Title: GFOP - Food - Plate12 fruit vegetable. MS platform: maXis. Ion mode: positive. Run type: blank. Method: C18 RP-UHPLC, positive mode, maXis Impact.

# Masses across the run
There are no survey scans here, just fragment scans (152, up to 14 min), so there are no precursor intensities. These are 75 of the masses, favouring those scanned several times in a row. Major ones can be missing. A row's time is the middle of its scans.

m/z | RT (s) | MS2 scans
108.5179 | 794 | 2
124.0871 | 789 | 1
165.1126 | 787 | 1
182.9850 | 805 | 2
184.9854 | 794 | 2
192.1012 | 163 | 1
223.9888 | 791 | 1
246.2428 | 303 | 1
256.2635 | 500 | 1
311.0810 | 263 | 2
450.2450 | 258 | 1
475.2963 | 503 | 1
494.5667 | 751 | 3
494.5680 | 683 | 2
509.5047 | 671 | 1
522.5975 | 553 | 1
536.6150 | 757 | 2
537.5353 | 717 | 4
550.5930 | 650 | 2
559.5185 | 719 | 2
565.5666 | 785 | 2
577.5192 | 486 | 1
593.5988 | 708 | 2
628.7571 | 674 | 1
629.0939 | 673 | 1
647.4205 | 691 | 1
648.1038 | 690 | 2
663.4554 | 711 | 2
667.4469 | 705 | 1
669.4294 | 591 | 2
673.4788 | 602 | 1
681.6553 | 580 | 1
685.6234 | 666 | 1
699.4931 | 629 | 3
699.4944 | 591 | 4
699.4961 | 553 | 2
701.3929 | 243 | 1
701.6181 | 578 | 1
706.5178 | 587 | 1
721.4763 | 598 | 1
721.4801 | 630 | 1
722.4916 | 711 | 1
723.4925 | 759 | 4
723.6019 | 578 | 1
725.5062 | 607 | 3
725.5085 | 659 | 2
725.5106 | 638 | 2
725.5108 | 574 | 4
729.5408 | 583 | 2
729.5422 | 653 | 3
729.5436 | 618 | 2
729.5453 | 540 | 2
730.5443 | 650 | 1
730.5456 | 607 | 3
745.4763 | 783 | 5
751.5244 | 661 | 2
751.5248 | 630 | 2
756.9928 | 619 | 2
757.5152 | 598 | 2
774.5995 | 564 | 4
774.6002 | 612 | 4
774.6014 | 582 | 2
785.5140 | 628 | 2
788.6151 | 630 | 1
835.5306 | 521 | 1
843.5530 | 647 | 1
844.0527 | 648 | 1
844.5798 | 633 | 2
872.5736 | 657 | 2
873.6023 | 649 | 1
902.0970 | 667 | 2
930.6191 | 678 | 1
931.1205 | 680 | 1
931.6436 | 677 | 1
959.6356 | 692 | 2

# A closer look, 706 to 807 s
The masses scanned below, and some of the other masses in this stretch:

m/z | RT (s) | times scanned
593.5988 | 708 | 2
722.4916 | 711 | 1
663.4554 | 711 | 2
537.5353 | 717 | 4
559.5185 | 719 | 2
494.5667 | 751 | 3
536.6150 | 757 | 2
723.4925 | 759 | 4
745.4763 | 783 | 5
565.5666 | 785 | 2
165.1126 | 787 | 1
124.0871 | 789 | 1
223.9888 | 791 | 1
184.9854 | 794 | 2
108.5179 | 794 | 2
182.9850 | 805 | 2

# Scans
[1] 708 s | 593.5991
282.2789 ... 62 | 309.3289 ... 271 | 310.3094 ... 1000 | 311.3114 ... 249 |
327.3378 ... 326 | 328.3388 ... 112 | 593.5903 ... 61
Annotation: [M+H]+ of C38H76N2O2; probably CCCCCCCCCCCCCCCCCC(=O)NCCNC(=O)CCCCCCCCCCCCCCCCC or a near isomer. Likely class: Fatty Acyls.
Peaks: 282.2789 = C18H36NO+; 310.3094 = C20H40NO+; 327.3378 = C20H43N2O+

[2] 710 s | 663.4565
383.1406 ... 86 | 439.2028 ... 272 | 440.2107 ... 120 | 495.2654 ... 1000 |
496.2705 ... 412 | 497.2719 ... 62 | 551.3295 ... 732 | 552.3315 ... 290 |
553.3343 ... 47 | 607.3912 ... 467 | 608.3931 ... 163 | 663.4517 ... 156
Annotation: Putatively Tris(2,4-di-tert-butylphenyl)phosphate (C42H63O4P, [M+H]+): CC(C)(C)c1ccc(OP(=O)(Oc2ccc(C(C)(C)C)cc2C(C)(C)C)Oc2ccc(C(C)(C)C)cc2C(C)(C)C)c(C(C)(C)C)c1. Belongs to Organic acids and derivatives > Organic phosphoric acids and derivatives.
Peaks: 383.1406 = C22H24O4P+; 439.2028 = C26H32O4P+; 440.2107 = C26H33O4P+•; 495.2654 = C30H40O4P+; 551.3295 = C34H48O4P+; 607.3912 = C38H56O4P+ (C4H8 lost); 663.4517 = C42H64O4P+ (precursor)

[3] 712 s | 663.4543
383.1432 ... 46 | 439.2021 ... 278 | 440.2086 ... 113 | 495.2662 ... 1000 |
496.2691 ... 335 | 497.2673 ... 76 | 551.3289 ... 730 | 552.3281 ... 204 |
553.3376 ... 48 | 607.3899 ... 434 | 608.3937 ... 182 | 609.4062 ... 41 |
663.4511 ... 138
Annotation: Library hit: Tris(2,4-di-tert-butylphenyl)phosphate; C42H63O4P; [M+H]+; CC(C)(C)c1ccc(OP(=O)(Oc2ccc(C(C)(C)C)cc2C(C)(C)C)Oc2ccc(C(C)(C)C)cc2C(C)(C)C)c(C(C)(C)C)c1. Stereochemistry is not determined.
Peaks: 383.1432 = C22H24O4P+; 439.2021 = C26H32O4P+; 440.2086 = C26H33O4P+•; 495.2662 = C30H40O4P+; 551.3289 = C34H48O4P+; 607.3899 = C38H56O4P+ (C4H8 lost); 663.4511 = C42H64O4P+ (precursor)

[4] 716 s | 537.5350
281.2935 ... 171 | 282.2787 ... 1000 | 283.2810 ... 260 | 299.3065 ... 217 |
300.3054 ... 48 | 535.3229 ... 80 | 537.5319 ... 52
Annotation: Tentatively N-[2-(hexadecanoylamino)ethyl]hexadecanamide, CCCCCCCCCCCCCCCC(=O)NCCNC(=O)CCCCCCCCCCCCCCC or a related isomer (C34H68N2O2, [M+H]+). Likely class: Fatty Acyls.
Peaks: 281.2935 = C18H37N2+; 282.2787 = C18H36NO+; 299.3065 = C18H39N2O+; 537.5319 = C34H69N2O2+ (precursor)

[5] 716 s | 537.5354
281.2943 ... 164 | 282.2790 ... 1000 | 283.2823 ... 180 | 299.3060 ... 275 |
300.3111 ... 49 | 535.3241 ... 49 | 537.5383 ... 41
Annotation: Tentatively N-[2-(hexadecanoylamino)ethyl]hexadecanamide, CCCCCCCCCCCCCCCC(=O)NCCNC(=O)CCCCCCCCCCCCCCC or a related isomer (C34H68N2O2, [M+H]+). Likely class: Fatty Acyls.
Peaks: 281.2943 = C18H37N2+; 282.2790 = C18H36NO+; 299.3060 = C18H39N2O+; 537.5383 = C34H69N2O2+ (precursor)

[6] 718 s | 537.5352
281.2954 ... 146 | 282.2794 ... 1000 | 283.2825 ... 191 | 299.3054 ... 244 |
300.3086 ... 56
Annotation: Tentatively N-[2-(hexadecanoylamino)ethyl]hexadecanamide, CCCCCCCCCCCCCCCC(=O)NCCNC(=O)CCCCCCCCCCCCCCC or a related isomer (C34H68N2O2, [M+H]+). Likely class: Fatty Acyls.
Peaks: 281.2954 = C18H37N2+; 282.2794 = C18H36NO+; 299.3054 = C18H39N2O+

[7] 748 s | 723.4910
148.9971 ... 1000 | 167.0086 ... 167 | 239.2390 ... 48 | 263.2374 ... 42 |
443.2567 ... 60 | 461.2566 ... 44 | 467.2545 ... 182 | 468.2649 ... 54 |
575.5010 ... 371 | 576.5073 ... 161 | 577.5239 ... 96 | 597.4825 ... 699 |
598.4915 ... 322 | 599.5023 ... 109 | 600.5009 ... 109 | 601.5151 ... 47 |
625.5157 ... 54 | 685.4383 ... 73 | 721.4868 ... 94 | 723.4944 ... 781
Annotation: Tentatively CCCCCC=CCC=CCCCCCCCC(=O)OCC(COP(=O)(O)OCC)OC(=O)CCCCCCCCCCCCCCC or a related isomer (C39H73O8P, [M+Na]+). Likely class: Glycerophospholipids.
Peaks: 148.9971 = C2H7NaO4P+; 167.0086 = C2H9NaO5P+; 263.2374 = C18H31O+; 443.2567 = C23H40O6P+; 467.2545 = C23H41NaO6P+; 598.4915 = C37H67NaO4+•; 599.5023 = C37H68NaO4+; 601.5151 = C37H70NaO4+; 625.5157 = C39H70NaO4+ (H3PO4 lost); 723.4944 = C39H73NaO8P+ (precursor)

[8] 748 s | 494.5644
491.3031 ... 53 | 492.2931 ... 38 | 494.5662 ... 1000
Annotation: Best ion formula, uncertain: C34H72N+. A better scan would help confirm this.

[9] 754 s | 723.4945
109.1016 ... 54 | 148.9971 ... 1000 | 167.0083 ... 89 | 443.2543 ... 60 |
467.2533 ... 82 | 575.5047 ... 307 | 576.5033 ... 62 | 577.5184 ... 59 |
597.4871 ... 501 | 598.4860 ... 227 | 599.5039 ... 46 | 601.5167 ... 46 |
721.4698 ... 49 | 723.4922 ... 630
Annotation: Tentatively CCCCCC=CCC=CCCCCCCCC(=O)OCC(COP(=O)(O)OCC)OC(=O)CCCCCCCCCCCCCCC or a related isomer (C39H73O8P, [M+Na]+). Likely class: Glycerophospholipids.
Peaks: 109.1016 = C8H13+; 148.9971 = C2H7NaO4P+; 167.0083 = C2H9NaO5P+; 467.2533 = C23H41NaO6P+; 599.5039 = C37H68NaO4+; 601.5167 = C37H70NaO4+; 723.4922 = C39H73NaO8P+ (precursor)

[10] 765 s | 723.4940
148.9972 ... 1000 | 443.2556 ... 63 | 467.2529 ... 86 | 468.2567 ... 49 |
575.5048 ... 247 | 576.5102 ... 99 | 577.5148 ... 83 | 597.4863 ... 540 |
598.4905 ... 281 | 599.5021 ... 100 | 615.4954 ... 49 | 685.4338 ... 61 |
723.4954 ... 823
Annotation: Tentatively CCCCCC=CCC=CCCCCCCCC(=O)OCC(COP(=O)(O)OCC)OC(=O)CCCCCCCCCCCCCCC or a related isomer (C39H73O8P, [M+Na]+). Likely class: Glycerophospholipids.
Peaks: 148.9972 = C2H7NaO4P+; 467.2529 = C23H41NaO6P+; 577.5148 = C35H70NaO4+; 598.4905 = C37H67NaO4+•; 599.5021 = C37H68NaO4+; 723.4954 = C39H73NaO8P+ (precursor)

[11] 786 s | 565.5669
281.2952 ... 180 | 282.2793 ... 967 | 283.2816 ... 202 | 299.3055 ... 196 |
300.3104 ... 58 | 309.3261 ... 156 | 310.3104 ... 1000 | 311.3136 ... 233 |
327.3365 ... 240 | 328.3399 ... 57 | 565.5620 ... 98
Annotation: Tentatively N-[2-(hexadecanoylamino)ethyl]octadecanamide, CCCCCCCCCCCCCCCCCC(=O)NCCNC(=O)CCCCCCCCCCCCCCC or a related isomer (C36H72N2O2, [M+H]+).
Peaks: 281.2952 = C18H37N2+; 282.2793 = C18H36NO+; 299.3055 = C18H39N2O+; 309.3261 = C20H41N2+; 310.3104 = C20H40NO+; 327.3365 = C20H43N2O+; 565.5620 = C36H73N2O2+ (precursor)

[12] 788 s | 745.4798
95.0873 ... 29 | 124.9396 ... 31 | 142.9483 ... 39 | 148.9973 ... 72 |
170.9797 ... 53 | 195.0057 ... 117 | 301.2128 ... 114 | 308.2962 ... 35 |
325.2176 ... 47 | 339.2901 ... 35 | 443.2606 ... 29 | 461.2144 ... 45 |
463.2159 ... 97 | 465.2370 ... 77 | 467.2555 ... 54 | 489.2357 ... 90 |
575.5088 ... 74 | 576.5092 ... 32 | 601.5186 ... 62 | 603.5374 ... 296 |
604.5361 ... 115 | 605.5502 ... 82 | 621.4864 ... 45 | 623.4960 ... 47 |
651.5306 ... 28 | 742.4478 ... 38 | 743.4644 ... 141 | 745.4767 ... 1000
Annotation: Tentatively the lipid PA 38:5 (C41H71O8P, [M+Na]+).
Peaks: 148.9973 = C2H7NaO4P+; 301.2128 = C18H30NaO2+; 325.2176 = C22H29O2+; 339.2901 = C21H39O3+; 489.2357 = C25H39NaO6P+; 603.5374 = C39H71O4+; 621.4864 = C39H66NaO4+; 745.4767 = C41H71NaO8P+ (precursor)

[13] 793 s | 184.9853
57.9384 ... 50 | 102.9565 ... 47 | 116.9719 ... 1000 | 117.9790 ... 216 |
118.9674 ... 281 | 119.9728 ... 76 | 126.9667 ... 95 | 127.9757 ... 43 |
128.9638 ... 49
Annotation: Reads as inorganic or metal-containing ion.

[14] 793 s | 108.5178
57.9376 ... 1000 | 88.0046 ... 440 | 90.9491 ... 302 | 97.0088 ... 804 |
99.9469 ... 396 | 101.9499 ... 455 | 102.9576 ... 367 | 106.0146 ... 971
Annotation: Reads as inorganic or metal-containing ion. A better scan would help confirm this.

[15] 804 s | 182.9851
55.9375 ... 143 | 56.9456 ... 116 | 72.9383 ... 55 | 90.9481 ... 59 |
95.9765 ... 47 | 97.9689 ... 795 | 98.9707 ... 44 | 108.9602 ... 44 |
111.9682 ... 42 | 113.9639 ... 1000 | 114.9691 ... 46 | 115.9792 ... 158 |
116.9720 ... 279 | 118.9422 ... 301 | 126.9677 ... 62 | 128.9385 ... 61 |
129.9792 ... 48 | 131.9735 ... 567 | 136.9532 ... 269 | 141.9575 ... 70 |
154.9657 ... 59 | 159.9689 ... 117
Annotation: Reads as inorganic or metal-containing ion.

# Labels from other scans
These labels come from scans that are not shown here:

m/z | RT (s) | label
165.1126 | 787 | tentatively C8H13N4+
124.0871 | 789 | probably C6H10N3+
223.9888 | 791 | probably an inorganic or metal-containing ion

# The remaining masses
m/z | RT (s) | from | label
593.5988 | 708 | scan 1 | likely CCCCCCCCCCCCCCCCCC(=O)NCCNC(=O)CCCCCCCCCCCCCCCCC or an isomer, C38H76N2O2 [M+H]+, usually a lab contaminant
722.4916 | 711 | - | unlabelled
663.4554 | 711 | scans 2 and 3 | putatively Tris(2,4-di-tert-butylphenyl)phosphate, C42H63O4P [M+H]+, usually a lab contaminant
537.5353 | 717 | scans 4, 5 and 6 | tentatively N-[2-(hexadecanoylamino)ethyl]hexadecanamide or an isomer, C34H68N2O2 [M+H]+, usually a lab contaminant
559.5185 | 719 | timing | probably [M+Na]+ of the molecule that gives 537.5353 (tentatively N-[2-(hexadecanoylamino)ethyl]hexadecanamide or an isomer), usually a lab contaminant
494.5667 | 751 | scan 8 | tentatively C34H72N+
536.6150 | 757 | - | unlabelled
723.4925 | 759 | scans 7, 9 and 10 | tentatively CCCCCC=CCC=CCCCCCCCC(=O)OCC(COP(=O)(O)OCC)OC(=O)CCCCCCCCCCCCCCC or an isomer, C39H73O8P [M+Na]+
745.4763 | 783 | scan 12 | tentatively PA 38:5, C41H71O8P [M+Na]+
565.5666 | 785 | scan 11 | tentatively N-[2-(hexadecanoylamino)ethyl]octadecanamide or an isomer, C36H72N2O2 [M+H]+, usually a lab contaminant
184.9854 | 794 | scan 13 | probably an inorganic or metal-containing ion
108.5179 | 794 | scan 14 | probably an inorganic or metal-containing ion
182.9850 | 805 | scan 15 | probably an inorganic or metal-containing ion

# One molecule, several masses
- At 717 s, 2 masses probably come from one molecule, tentatively N-[2-(hexadecanoylamino)ethyl]hexadecanamide or an isomer (C34H68N2O2), usually a lab contaminant: 537.5353 [M+H]+ and 559.5185 [M+Na]+.